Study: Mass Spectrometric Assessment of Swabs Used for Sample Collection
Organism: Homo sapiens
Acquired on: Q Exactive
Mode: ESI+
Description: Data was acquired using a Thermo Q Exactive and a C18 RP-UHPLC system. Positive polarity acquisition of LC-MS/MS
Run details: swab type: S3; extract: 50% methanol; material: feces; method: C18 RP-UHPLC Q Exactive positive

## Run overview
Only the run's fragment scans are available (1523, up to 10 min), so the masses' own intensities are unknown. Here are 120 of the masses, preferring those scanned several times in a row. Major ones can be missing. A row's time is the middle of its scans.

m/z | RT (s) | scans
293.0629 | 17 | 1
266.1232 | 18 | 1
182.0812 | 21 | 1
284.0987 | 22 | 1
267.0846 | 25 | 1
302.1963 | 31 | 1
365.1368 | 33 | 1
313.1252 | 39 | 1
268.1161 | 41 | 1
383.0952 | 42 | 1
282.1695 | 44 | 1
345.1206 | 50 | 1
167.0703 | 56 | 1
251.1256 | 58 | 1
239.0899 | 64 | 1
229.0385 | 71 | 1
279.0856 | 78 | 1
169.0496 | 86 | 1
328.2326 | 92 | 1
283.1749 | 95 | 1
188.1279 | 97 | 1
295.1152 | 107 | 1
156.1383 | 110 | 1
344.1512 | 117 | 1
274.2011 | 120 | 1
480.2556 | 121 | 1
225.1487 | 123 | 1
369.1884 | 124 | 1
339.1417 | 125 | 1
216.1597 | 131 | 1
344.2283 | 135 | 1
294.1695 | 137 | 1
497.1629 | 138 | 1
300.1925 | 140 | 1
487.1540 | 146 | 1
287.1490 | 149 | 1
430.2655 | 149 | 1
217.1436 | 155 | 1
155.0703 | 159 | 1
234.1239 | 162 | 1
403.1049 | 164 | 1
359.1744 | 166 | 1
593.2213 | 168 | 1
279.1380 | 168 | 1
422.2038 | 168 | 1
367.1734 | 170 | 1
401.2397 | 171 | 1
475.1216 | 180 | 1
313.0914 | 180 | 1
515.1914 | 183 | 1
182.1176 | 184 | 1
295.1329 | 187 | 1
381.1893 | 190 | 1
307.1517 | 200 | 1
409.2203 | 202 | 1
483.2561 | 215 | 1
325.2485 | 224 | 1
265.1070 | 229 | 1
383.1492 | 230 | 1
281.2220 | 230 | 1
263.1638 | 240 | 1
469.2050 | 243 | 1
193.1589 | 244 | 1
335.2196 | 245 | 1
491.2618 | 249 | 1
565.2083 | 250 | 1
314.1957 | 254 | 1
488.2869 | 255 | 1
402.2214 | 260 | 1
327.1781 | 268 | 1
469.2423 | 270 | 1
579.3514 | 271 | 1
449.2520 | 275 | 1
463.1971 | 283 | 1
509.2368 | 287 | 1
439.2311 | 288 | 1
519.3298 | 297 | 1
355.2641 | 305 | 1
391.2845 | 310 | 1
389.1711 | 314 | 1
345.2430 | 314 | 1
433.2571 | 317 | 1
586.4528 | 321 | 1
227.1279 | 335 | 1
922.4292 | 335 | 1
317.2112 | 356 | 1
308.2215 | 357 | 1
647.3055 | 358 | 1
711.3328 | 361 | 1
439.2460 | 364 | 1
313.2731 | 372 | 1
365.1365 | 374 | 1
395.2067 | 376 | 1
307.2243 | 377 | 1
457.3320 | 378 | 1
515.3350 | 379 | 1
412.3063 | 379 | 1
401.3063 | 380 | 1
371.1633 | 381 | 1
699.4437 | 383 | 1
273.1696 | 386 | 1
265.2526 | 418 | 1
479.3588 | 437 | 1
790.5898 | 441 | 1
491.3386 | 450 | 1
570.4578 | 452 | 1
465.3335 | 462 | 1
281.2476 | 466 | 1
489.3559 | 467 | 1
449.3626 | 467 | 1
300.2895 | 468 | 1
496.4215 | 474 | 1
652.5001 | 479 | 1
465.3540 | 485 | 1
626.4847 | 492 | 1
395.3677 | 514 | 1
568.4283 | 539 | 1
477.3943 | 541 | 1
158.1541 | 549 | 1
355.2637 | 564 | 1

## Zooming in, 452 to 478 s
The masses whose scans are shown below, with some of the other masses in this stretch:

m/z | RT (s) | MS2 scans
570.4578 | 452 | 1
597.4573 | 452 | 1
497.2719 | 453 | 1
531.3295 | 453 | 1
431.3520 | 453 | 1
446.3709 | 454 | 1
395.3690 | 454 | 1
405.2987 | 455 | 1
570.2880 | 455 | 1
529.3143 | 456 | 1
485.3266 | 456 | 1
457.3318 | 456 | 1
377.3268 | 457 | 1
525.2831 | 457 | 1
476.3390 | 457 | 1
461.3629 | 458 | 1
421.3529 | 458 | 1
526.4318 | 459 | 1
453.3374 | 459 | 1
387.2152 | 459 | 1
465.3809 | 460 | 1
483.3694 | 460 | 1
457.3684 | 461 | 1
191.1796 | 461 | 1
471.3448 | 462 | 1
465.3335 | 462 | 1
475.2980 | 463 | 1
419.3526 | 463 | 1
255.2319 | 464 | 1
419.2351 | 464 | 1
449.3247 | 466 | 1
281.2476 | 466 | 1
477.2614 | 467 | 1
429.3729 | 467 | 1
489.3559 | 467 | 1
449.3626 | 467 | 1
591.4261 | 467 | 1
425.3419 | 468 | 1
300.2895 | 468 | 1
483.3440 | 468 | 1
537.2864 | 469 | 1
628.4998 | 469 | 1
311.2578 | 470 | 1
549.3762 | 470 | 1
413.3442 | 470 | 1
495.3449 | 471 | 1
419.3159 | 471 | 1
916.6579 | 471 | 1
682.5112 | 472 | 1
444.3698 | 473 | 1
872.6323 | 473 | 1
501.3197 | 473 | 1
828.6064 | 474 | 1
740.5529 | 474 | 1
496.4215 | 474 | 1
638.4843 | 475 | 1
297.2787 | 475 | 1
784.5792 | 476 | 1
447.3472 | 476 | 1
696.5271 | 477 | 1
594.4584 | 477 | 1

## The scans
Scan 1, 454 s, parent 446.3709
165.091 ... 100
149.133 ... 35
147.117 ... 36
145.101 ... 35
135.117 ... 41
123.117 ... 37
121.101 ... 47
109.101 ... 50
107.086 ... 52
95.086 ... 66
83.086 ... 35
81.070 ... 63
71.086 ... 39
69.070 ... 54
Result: Tentative composition C29H49O3+. The selected precursor is its M+1 isotope peak. (p = 0.83)

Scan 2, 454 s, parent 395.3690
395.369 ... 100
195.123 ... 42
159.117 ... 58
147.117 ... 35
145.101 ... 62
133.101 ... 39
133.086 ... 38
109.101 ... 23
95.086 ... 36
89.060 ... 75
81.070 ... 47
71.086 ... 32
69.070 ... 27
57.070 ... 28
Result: Tentative composition C29H47+. (p = 0.57).
Peak assignments: 395.369 precursor; 159.117 C12H15+; 147.117 C11H15+; 145.101 C11H13+; 133.101 C10H13+; 109.101 C8H13+; 95.086 C7H11+; 81.070 C6H9+; 71.086 C5H11+; 69.070 C5H9+; 57.070 C4H9+

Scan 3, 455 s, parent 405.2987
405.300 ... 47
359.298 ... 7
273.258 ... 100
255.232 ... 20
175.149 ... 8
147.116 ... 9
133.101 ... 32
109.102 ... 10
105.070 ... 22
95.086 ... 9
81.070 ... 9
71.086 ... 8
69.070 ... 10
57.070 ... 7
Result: Low-mass fragments fit 147.116 C11H15+, 133.101 C10H13+, 109.102 C8H13+, 105.070 C8H9+, 95.086 C7H11+, 81.070 C6H9+, 71.086 C5H11+, 69.070 C5H9+, 57.070 C4H9+. Ranked ion formulas (unconfirmed): C25H41O4+ 0.44. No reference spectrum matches.

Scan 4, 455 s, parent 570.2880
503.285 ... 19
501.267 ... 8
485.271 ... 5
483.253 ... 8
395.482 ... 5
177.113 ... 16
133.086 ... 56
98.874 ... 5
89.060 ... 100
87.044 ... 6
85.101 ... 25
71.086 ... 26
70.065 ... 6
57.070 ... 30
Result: Low-mass fragments fit 133.086 C6H13O3+, 89.060 C4H9O2+, 87.044 C4H7O2+, 85.101 C6H13+, 71.086 C5H11+, 70.065 C4H8N+, 57.070 C4H9+. Possible markers: 133.086 (polyethylene glycol unit), 89.060 (polyethylene glycol unit). No formula scored well. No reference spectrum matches.

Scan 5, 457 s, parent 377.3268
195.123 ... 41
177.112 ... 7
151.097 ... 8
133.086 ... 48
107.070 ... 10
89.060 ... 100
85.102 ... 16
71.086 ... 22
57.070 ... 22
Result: Tentatively 2-[2-[2-(2-tridecoxyethoxy)ethoxy]ethoxy]ethanol, CCCCCCCCCCCCCOCCOCCOCCOCCO or a related isomer (C21H44O5, [M+H]+). (p = 0.58).
Peak assignments: 195.123 C8H19O5+; 151.097 C6H15O4+; 107.070 C4H11O3+; 85.102 C6H13+; 71.086 C5H11+; 57.070 C4H9+

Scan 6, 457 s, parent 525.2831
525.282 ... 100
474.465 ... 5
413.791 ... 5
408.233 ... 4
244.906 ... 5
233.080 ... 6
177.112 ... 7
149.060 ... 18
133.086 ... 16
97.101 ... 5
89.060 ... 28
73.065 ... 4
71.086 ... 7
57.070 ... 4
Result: Ranked ion formulas (unconfirmed): C24H46O10P+ 0.55; C29H42NaO7+ 0.10. The first would be C24H45O10P as [M+H]+. Under C24H46O10P+: fragment formulas: 233.080 C6H18O7P+, 177.112 C8H17O4+, 149.060 C9H9O2+, 133.086 C6H13O3+, 97.101 C7H13+, 89.060 C4H9O2+, 73.065 C4H9O+, 71.086 C5H11+, 57.070 C4H9+. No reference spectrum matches.

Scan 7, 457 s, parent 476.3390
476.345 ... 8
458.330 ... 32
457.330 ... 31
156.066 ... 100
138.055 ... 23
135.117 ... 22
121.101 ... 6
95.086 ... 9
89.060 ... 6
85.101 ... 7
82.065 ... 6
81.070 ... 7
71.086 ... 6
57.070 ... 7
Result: Losses from the precursor: H2O to 458.330. Low-mass fragments fit 156.066 C7H10NO3+, 138.055 C7H8NO2+, 135.117 C10H15+, 121.101 C9H13+, 95.086 C7H11+, 89.060 C4H9O2+, 85.101 C6H13+, 82.065 C5H8N+, 81.070 C6H9+, 71.086 C5H11+, 57.070 C4H9+. No formula scored well. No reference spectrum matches.

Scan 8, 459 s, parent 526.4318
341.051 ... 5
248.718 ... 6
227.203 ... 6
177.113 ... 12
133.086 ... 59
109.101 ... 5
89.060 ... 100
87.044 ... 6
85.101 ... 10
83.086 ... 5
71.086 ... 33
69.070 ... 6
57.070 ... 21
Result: Tentatively CCCCCCCCCCCCCOCCOCCOCCOCCOCCOCCOCCO or a related isomer (C27H56O8, [M+NH4]+). (p = 0.69).
Peak assignments: 109.101 C8H13+; 87.044 C4H7O2+; 85.101 C6H13+; 83.086 C6H11+; 71.086 C5H11+; 69.070 C5H9+; 57.070 C4H9+

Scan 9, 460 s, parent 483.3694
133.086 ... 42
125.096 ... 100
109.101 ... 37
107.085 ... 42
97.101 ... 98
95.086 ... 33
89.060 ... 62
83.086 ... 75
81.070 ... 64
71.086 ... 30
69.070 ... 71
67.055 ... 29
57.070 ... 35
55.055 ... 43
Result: Ranked ion formulas (unconfirmed): C28H51O6+ 0.56. The first would be C28H50O6 as [M+H]+. Under C28H51O6+: assigned product ions: 125.096 C8H13O+, 109.101 C8H13+, 107.085 C8H11+, 97.101 C7H13+, 95.086 C7H11+, 83.086 C6H11+, 81.070 C6H9+, 71.086 C5H11+, 69.070 C5H9+, 67.055 C5H7+, 57.070 C4H9+, 55.055 C4H7+. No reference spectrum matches.

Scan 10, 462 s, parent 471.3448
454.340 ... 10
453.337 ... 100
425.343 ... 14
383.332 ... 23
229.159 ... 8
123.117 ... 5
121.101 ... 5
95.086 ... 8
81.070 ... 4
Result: Low-mass fragments fit 95.086 C7H11+. No formula scored well. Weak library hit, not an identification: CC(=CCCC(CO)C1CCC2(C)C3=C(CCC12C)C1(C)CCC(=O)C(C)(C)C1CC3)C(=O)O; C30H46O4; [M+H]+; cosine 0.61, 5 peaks.

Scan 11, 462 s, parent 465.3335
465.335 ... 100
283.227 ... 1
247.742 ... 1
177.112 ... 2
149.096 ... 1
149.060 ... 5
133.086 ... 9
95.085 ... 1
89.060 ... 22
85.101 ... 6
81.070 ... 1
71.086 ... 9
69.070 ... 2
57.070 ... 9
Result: Tentative composition C29H46NaO3+. A better scan would help confirm this. (p = 0.78).
Peak assignments: 465.335 precursor; 283.227 C17H31O3+; 149.096 C10H13O+; 149.060 C9H9O2+; 95.085 C7H11+; 85.101 C6H13+; 81.070 C6H9+; 71.086 C5H11+; 69.070 C5H9+; 57.070 C4H9+
Candidates for C29H46O3 [M+Na]+, with the chance of each: Testosterone decanoate, CCCCCCCCCC(=O)OC1CCC2C3CCC4=CC(=O)CCC4(C)C3CCC12C (6%); CC(=O)Oc1cc(C)c2c(c1)C=CC(C)(CCCC(C)CCCC(C)CCCC(C)C)O2 (3%); Nandrolone undecanoate, CCCCCCCCCCC(=O)OC1CCC2C3CCC4=CC(=O)CCC4C3CCC12C (3%); other (88%)

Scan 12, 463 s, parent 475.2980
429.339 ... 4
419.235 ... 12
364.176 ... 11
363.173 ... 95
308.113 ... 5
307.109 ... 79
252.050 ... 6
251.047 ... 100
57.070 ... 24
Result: Ion C28H44O4P+, likely [M+H]+ of C28H43O4P; structure open. (p = 0.90).
Peak assignments: 419.235 C24H36O4P+; 363.173 C20H28O4P+; 307.109 C16H20O4P+; 251.047 C12H12O4P+; 57.070 C4H9+

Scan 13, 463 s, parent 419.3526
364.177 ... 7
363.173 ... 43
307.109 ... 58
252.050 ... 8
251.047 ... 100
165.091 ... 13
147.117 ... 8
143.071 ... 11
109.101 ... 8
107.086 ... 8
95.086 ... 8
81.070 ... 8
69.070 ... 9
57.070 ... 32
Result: The ion is C27H47O3+. A better scan would help confirm this. Much of the strong signal is not assigned to this ion.

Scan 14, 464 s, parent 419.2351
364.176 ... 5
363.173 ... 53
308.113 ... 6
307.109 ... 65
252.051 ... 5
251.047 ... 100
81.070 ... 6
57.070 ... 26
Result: Tentatively CC(C)(C)c1ccc(OP(=O)(O)Oc2ccccc2C(C)(C)C)c(C(C)(C)C)c1 or a related isomer (C24H35O4P, [M+H]+). (p = 0.50).
Peak assignments: 363.173 C20H28O4P+; 307.109 C16H20O4P+; 251.047 C12H12O4P+; 81.070 C6H9+; 57.070 C4H9+
Candidates for C24H35O4P [M+H]+, with the chance of each: CC(C)(C)c1ccc(OP(=O)(O)Oc2ccccc2C(C)(C)C)c(C(C)(C)C)c1 (22%); CC(C)(C)c1ccc(OP(=O)(O)Oc2ccc(C(C)(C)C)cc2C(C)(C)C)cc1 (in silico) (5%); other (73%)

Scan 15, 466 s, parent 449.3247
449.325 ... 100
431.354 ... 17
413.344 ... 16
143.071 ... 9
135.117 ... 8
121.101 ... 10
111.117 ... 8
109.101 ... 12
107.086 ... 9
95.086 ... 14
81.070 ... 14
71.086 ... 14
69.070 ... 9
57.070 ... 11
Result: Low-mass fragments fit 143.071 C7H11O3+, 135.117 C10H15+, 121.101 C9H13+, 111.117 C8H15+, 109.101 C8H13+, 107.086 C8H11+, 95.086 C7H11+, 81.070 C6H9+, 71.086 C5H11+, 69.070 C5H9+, 57.070 C4H9+. No formula scored well. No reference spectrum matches.

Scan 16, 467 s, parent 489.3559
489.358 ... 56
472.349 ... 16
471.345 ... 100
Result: Tentative composition C28H50NaO5+. (p = 0.62).
Peak assignments: 489.358 precursor; 471.345 C28H48NaO4+

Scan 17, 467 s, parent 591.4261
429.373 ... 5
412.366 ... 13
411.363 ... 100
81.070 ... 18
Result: Tentatively CCC(CCC(C)C1CCC2C3C(=O)C=C4CC(OC5OC(CO)C(O)C(O)C5O)CCC4(C)C3CCC12C)C(C)C or a related isomer (C35H58O7, [M+H]+). (p = 0.67).
Peak assignments: 429.373 C29H49O2+; 411.363 C29H47O+; 81.070 C6H9+

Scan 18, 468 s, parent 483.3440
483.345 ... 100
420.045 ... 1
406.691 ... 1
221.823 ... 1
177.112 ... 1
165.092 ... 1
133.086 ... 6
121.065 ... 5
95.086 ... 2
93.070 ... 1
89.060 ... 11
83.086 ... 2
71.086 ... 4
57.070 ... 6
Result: Tentative composition C29H48NaO4+. Another ion of the same compound would help confirm this. (p = 0.73).
Peak assignments: 483.345 precursor; 165.092 C10H13O2+; 121.065 C8H9O+; 95.086 C7H11+; 93.070 C7H9+; 83.086 C6H11+; 71.086 C5H11+; 57.070 C4H9+

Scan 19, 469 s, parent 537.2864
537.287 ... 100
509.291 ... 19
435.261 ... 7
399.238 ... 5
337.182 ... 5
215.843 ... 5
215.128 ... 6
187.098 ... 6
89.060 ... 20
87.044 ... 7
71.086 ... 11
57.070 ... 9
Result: Tentative composition C33H37N4O3+. A better scan would help confirm this. (p = 0.78).
Peak assignments: 537.287 precursor; 509.291 C32H37N4O2+; 337.182 C22H25O3+; 187.098 C10H11N4+; 87.044 C4H7O2+; 71.086 C5H11+; 57.070 C4H9+

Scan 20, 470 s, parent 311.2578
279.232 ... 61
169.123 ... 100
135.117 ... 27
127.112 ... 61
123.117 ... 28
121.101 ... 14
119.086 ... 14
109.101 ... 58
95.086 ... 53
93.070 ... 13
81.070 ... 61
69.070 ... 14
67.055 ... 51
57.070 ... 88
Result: Probably FA 18:2;O methyl ester, C19H34O3, as [M+H]+. (p = 0.75).
Peak assignments: 279.232 C18H31O2+; 169.123 C10H17O2+; 135.117 C10H15+; 127.112 C8H15O+; 123.117 C9H15+; 121.101 C9H13+; 119.086 C9H11+; 109.101 C8H13+; 95.086 C7H11+; 93.070 C7H9+; 81.070 C6H9+; 69.070 C5H9+; 67.055 C5H7+; 57.070 C4H9+

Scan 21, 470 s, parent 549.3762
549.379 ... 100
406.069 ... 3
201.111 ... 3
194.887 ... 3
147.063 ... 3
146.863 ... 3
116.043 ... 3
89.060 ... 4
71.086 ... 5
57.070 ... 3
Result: Likely CCCCCCCCCCCCCCCCCC(=O)OCC1OC2OC(C)(C)OC2C2OC(C)(C)OC12 or a close isomer (C30H54O7, [M+Na]+).

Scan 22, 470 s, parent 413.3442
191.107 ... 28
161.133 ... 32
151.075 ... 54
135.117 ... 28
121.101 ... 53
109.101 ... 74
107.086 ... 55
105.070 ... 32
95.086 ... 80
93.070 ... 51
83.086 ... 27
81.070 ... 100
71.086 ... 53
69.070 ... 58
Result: Low-mass fragments fit 161.133 C12H17+, 135.117 C10H15+, 121.101 C9H13+, 109.101 C8H13+, 107.086 C8H11+, 105.070 C8H9+, 95.086 C7H11+, 93.070 C7H9+, 83.086 C6H11+, 81.070 C6H9+, 71.086 C5H11+, 69.070 C5H9+. Ranked ion formulas (unconfirmed): C25H49O2S+ 0.25. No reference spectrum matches.

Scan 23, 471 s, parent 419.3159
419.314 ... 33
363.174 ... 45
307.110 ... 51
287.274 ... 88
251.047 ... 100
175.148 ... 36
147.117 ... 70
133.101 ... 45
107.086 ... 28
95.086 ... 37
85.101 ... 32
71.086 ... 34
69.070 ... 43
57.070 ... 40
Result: The ion is C26H43O4+. (p = 0.99).
Peak assignments: 419.314 precursor; 287.274 C21H35+; 175.148 C13H19+; 147.117 C11H15+; 133.101 C10H13+; 107.086 C8H11+; 95.086 C7H11+; 85.101 C6H13+; 71.086 C5H11+; 69.070 C5H9+; 57.070 C4H9+

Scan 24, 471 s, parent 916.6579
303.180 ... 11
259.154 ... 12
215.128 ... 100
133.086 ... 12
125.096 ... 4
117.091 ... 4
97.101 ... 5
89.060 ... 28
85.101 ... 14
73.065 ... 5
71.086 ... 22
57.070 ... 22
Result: Low-mass fragments fit 133.086 C6H13O3+, 97.101 C7H13+, 89.060 C4H9O2+, 85.101 C6H13+, 71.086 C5H11+, 57.070 C4H9+. Possible markers: 89.060 (polyethylene glycol unit). No formula scored well. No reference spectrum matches.

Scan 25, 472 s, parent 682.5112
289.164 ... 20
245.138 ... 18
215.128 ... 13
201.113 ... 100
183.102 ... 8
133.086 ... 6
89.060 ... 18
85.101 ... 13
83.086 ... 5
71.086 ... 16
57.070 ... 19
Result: Tentative composition C35H72NO11+. (p = 0.58).
Peak assignments: 289.164 C14H25O6+; 245.138 C12H21O5+; 215.128 C11H19O4+; 201.113 C10H17O4+; 183.102 C10H15O3+; 133.086 C6H13O3+; 89.060 C4H9O2+; 85.101 C6H13+; 83.086 C6H11+; 71.086 C5H11+; 57.070 C4H9+

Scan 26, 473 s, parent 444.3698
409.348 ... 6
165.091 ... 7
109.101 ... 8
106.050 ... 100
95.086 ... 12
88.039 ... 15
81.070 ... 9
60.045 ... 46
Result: Ranked ion formulas (unconfirmed): C25H50NO5+ 0.50. Under C25H50NO5+: assigned product ions: 165.091 C10H13O2+, 109.101 C8H13+, 95.086 C7H11+, 81.070 C6H9+. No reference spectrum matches.

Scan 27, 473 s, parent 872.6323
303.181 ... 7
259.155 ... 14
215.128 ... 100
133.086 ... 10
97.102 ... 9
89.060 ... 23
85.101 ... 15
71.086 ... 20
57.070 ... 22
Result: Low-mass fragments fit 133.086 C6H13O3+, 97.102 C7H13+, 89.060 C4H9O2+, 85.101 C6H13+, 71.086 C5H11+, 57.070 C4H9+. Possible markers: 89.060 (polyethylene glycol unit). No formula scored well. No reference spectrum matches.

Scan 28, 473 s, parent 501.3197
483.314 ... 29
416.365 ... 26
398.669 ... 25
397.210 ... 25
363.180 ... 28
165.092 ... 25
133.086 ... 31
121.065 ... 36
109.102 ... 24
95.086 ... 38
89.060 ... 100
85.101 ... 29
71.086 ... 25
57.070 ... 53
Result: Low-mass fragments fit 133.086 C6H13O3+, 121.065 C8H9O+, 95.086 C7H11+, 89.060 C4H9O2+, 85.101 C6H13+, 71.086 C5H11+, 57.070 C4H9+. Possible markers: 133.086 (polyethylene glycol unit), 89.060 (polyethylene glycol unit). No formula scored well. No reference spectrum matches.

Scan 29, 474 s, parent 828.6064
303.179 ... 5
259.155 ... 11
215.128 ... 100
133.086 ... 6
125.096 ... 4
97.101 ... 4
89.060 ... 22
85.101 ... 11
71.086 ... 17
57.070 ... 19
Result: Low-mass fragments fit 133.086 C6H13O3+, 89.060 C4H9O2+, 85.101 C6H13+, 71.086 C5H11+, 57.070 C4H9+. Possible markers: 89.060 (polyethylene glycol unit). No formula scored well. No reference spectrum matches.

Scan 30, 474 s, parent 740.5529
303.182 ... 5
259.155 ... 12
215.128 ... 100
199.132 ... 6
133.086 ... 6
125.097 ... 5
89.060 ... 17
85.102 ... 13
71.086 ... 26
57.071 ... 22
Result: Low-mass fragments fit 133.086 C6H13O3+, 89.060 C4H9O2+, 85.102 C6H13+, 71.086 C5H11+, 57.071 C4H9+. Possible markers: 89.060 (polyethylene glycol unit). No formula scored well. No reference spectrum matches.

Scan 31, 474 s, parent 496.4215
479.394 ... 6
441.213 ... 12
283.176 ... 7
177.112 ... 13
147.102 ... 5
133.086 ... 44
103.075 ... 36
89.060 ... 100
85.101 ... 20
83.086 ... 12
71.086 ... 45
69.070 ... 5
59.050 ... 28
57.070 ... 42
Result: Tentatively 3,6,9,12,15,18-Hexaoxadotriacontan-1-ol, CCCCCCCCCCCCCCOCCOCCOCCOCCOCCOCCO or a related isomer (C26H54O7, [M+NH4]+). (p = 0.56).
Peak assignments: 479.394 C26H55O7+; 283.176 C12H27O7+; 147.102 C7H15O3+; 103.075 C5H11O2+; 85.101 C6H13+; 83.086 C6H11+; 71.086 C5H11+; 69.070 C5H9+; 59.050 C3H7O+; 57.070 C4H9+

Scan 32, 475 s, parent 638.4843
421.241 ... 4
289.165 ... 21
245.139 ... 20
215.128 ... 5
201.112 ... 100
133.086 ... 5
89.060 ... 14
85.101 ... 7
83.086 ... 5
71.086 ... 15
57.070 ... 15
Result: Tentative composition C33H68NO10+. (p = 0.54).
Peak assignments: 289.165 C14H25O6+; 245.139 C12H21O5+; 215.128 C11H19O4+; 201.112 C10H17O4+; 133.086 C6H13O3+; 89.060 C4H9O2+; 85.101 C6H13+; 83.086 C6H11+; 71.086 C5H11+; 57.070 C4H9+

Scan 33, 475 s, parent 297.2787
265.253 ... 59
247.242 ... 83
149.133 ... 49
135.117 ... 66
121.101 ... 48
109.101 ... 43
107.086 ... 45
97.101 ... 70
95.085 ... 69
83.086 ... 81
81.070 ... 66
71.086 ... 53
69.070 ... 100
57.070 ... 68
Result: Tentatively the lipid FA 18:1 methyl ester (C19H36O2, [M+H]+). (p = 0.65).
Peak assignments: 265.253 C18H33O+; 247.242 C18H31+; 149.133 C11H17+; 135.117 C10H15+; 121.101 C9H13+; 109.101 C8H13+; 107.086 C8H11+; 97.101 C7H13+; 95.085 C7H11+; 83.086 C6H11+; 81.070 C6H9+; 71.086 C5H11+; 69.070 C5H9+; 57.070 C4H9+

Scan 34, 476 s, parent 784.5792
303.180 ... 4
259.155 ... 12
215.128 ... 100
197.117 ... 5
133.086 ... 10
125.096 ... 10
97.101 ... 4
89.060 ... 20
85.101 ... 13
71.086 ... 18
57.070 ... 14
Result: Tentative composition C40H82NO13+. (p = 0.50).
Peak assignments: 303.180 C15H27O6+; 259.155 C13H23O5+; 215.128 C11H19O4+; 197.117 C11H17O3+; 133.086 C6H13O3+; 125.096 C8H13O+; 97.101 C7H13+; 89.060 C4H9O2+; 85.101 C6H13+; 71.086 C5H11+; 57.070 C4H9+

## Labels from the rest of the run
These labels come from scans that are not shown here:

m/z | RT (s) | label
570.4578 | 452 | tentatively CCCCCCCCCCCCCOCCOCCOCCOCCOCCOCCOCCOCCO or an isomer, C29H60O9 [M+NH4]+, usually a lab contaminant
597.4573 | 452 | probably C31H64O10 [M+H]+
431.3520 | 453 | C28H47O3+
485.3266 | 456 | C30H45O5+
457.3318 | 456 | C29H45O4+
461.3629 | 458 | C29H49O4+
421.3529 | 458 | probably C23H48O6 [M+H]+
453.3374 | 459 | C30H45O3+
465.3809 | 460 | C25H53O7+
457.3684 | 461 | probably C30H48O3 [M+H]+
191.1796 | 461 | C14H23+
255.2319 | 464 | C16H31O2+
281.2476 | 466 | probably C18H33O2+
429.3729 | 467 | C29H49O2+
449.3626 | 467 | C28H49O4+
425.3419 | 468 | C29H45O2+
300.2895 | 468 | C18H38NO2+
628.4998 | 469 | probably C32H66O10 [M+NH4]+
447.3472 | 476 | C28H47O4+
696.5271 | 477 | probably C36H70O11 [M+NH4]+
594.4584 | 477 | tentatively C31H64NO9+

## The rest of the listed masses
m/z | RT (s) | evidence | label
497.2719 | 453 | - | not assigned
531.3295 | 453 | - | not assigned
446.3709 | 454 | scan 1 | perhaps an isotope peak of C29H49O3+
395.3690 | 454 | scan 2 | tentatively C29H47+
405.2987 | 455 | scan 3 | not assigned
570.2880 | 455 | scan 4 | not assigned
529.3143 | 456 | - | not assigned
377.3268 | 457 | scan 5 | tentatively 2-[2-[2-(2-tridecoxyethoxy)ethoxy]ethoxy]ethanol or an isomer, C21H44O5 [M+H]+, usually a lab contaminant
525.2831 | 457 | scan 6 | not assigned
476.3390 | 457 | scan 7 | not assigned
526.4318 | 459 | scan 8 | tentatively CCCCCCCCCCCCCOCCOCCOCCOCCOCCOCCOCCO or an isomer, C27H56O8 [M+NH4]+, usually a lab contaminant
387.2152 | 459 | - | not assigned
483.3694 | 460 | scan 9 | not assigned
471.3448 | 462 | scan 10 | not assigned
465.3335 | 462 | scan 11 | tentatively C29H46NaO3+
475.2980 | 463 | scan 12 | probably C28H43O4P [M+H]+
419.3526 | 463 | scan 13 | probably C27H47O3+ (the spectrum may be mixed)
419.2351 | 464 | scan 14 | tentatively CC(C)(C)c1ccc(OP(=O)(O)Oc2ccccc2C(C)(C)C)c(C(C)(C)C)c1 or an isomer, C24H35O4P [M+H]+, usually a lab contaminant
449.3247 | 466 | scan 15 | not assigned
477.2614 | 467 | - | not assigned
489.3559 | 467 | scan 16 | tentatively C28H50NaO5+
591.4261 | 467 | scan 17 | tentatively CCC(CCC(C)C1CCC2C3C(=O)C=C4CC(OC5OC(CO)C(O)C(O)C5O)CCC4(C)C3CCC12C)C(C)C or an isomer, C35H58O7 [M+H]+
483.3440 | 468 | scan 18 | tentatively C29H48NaO4+
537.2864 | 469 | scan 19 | tentatively C33H37N4O3+
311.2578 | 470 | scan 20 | likely FA 18:2;O methyl ester, C19H34O3 [M+H]+
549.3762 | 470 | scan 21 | likely CCCCCCCCCCCCCCCCCC(=O)OCC1OC2OC(C)(C)OC2C2OC(C)(C)OC12 or an isomer, C30H54O7 [M+Na]+
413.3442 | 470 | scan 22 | not assigned
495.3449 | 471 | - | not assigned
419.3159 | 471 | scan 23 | C26H43O4+
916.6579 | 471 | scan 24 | not assigned
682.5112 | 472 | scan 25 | tentatively C35H72NO11+
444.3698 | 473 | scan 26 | not assigned
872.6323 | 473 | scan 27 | not assigned
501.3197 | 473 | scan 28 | not assigned
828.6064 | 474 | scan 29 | not assigned
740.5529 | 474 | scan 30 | not assigned
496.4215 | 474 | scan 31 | tentatively 3,6,9,12,15,18-Hexaoxadotriacontan-1-ol or an isomer, C26H54O7 [M+NH4]+, usually a lab contaminant
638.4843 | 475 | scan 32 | tentatively C33H68NO10+
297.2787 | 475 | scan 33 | tentatively FA 18:1 methyl ester, C19H36O2 [M+H]+
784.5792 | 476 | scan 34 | tentatively C40H82NO13+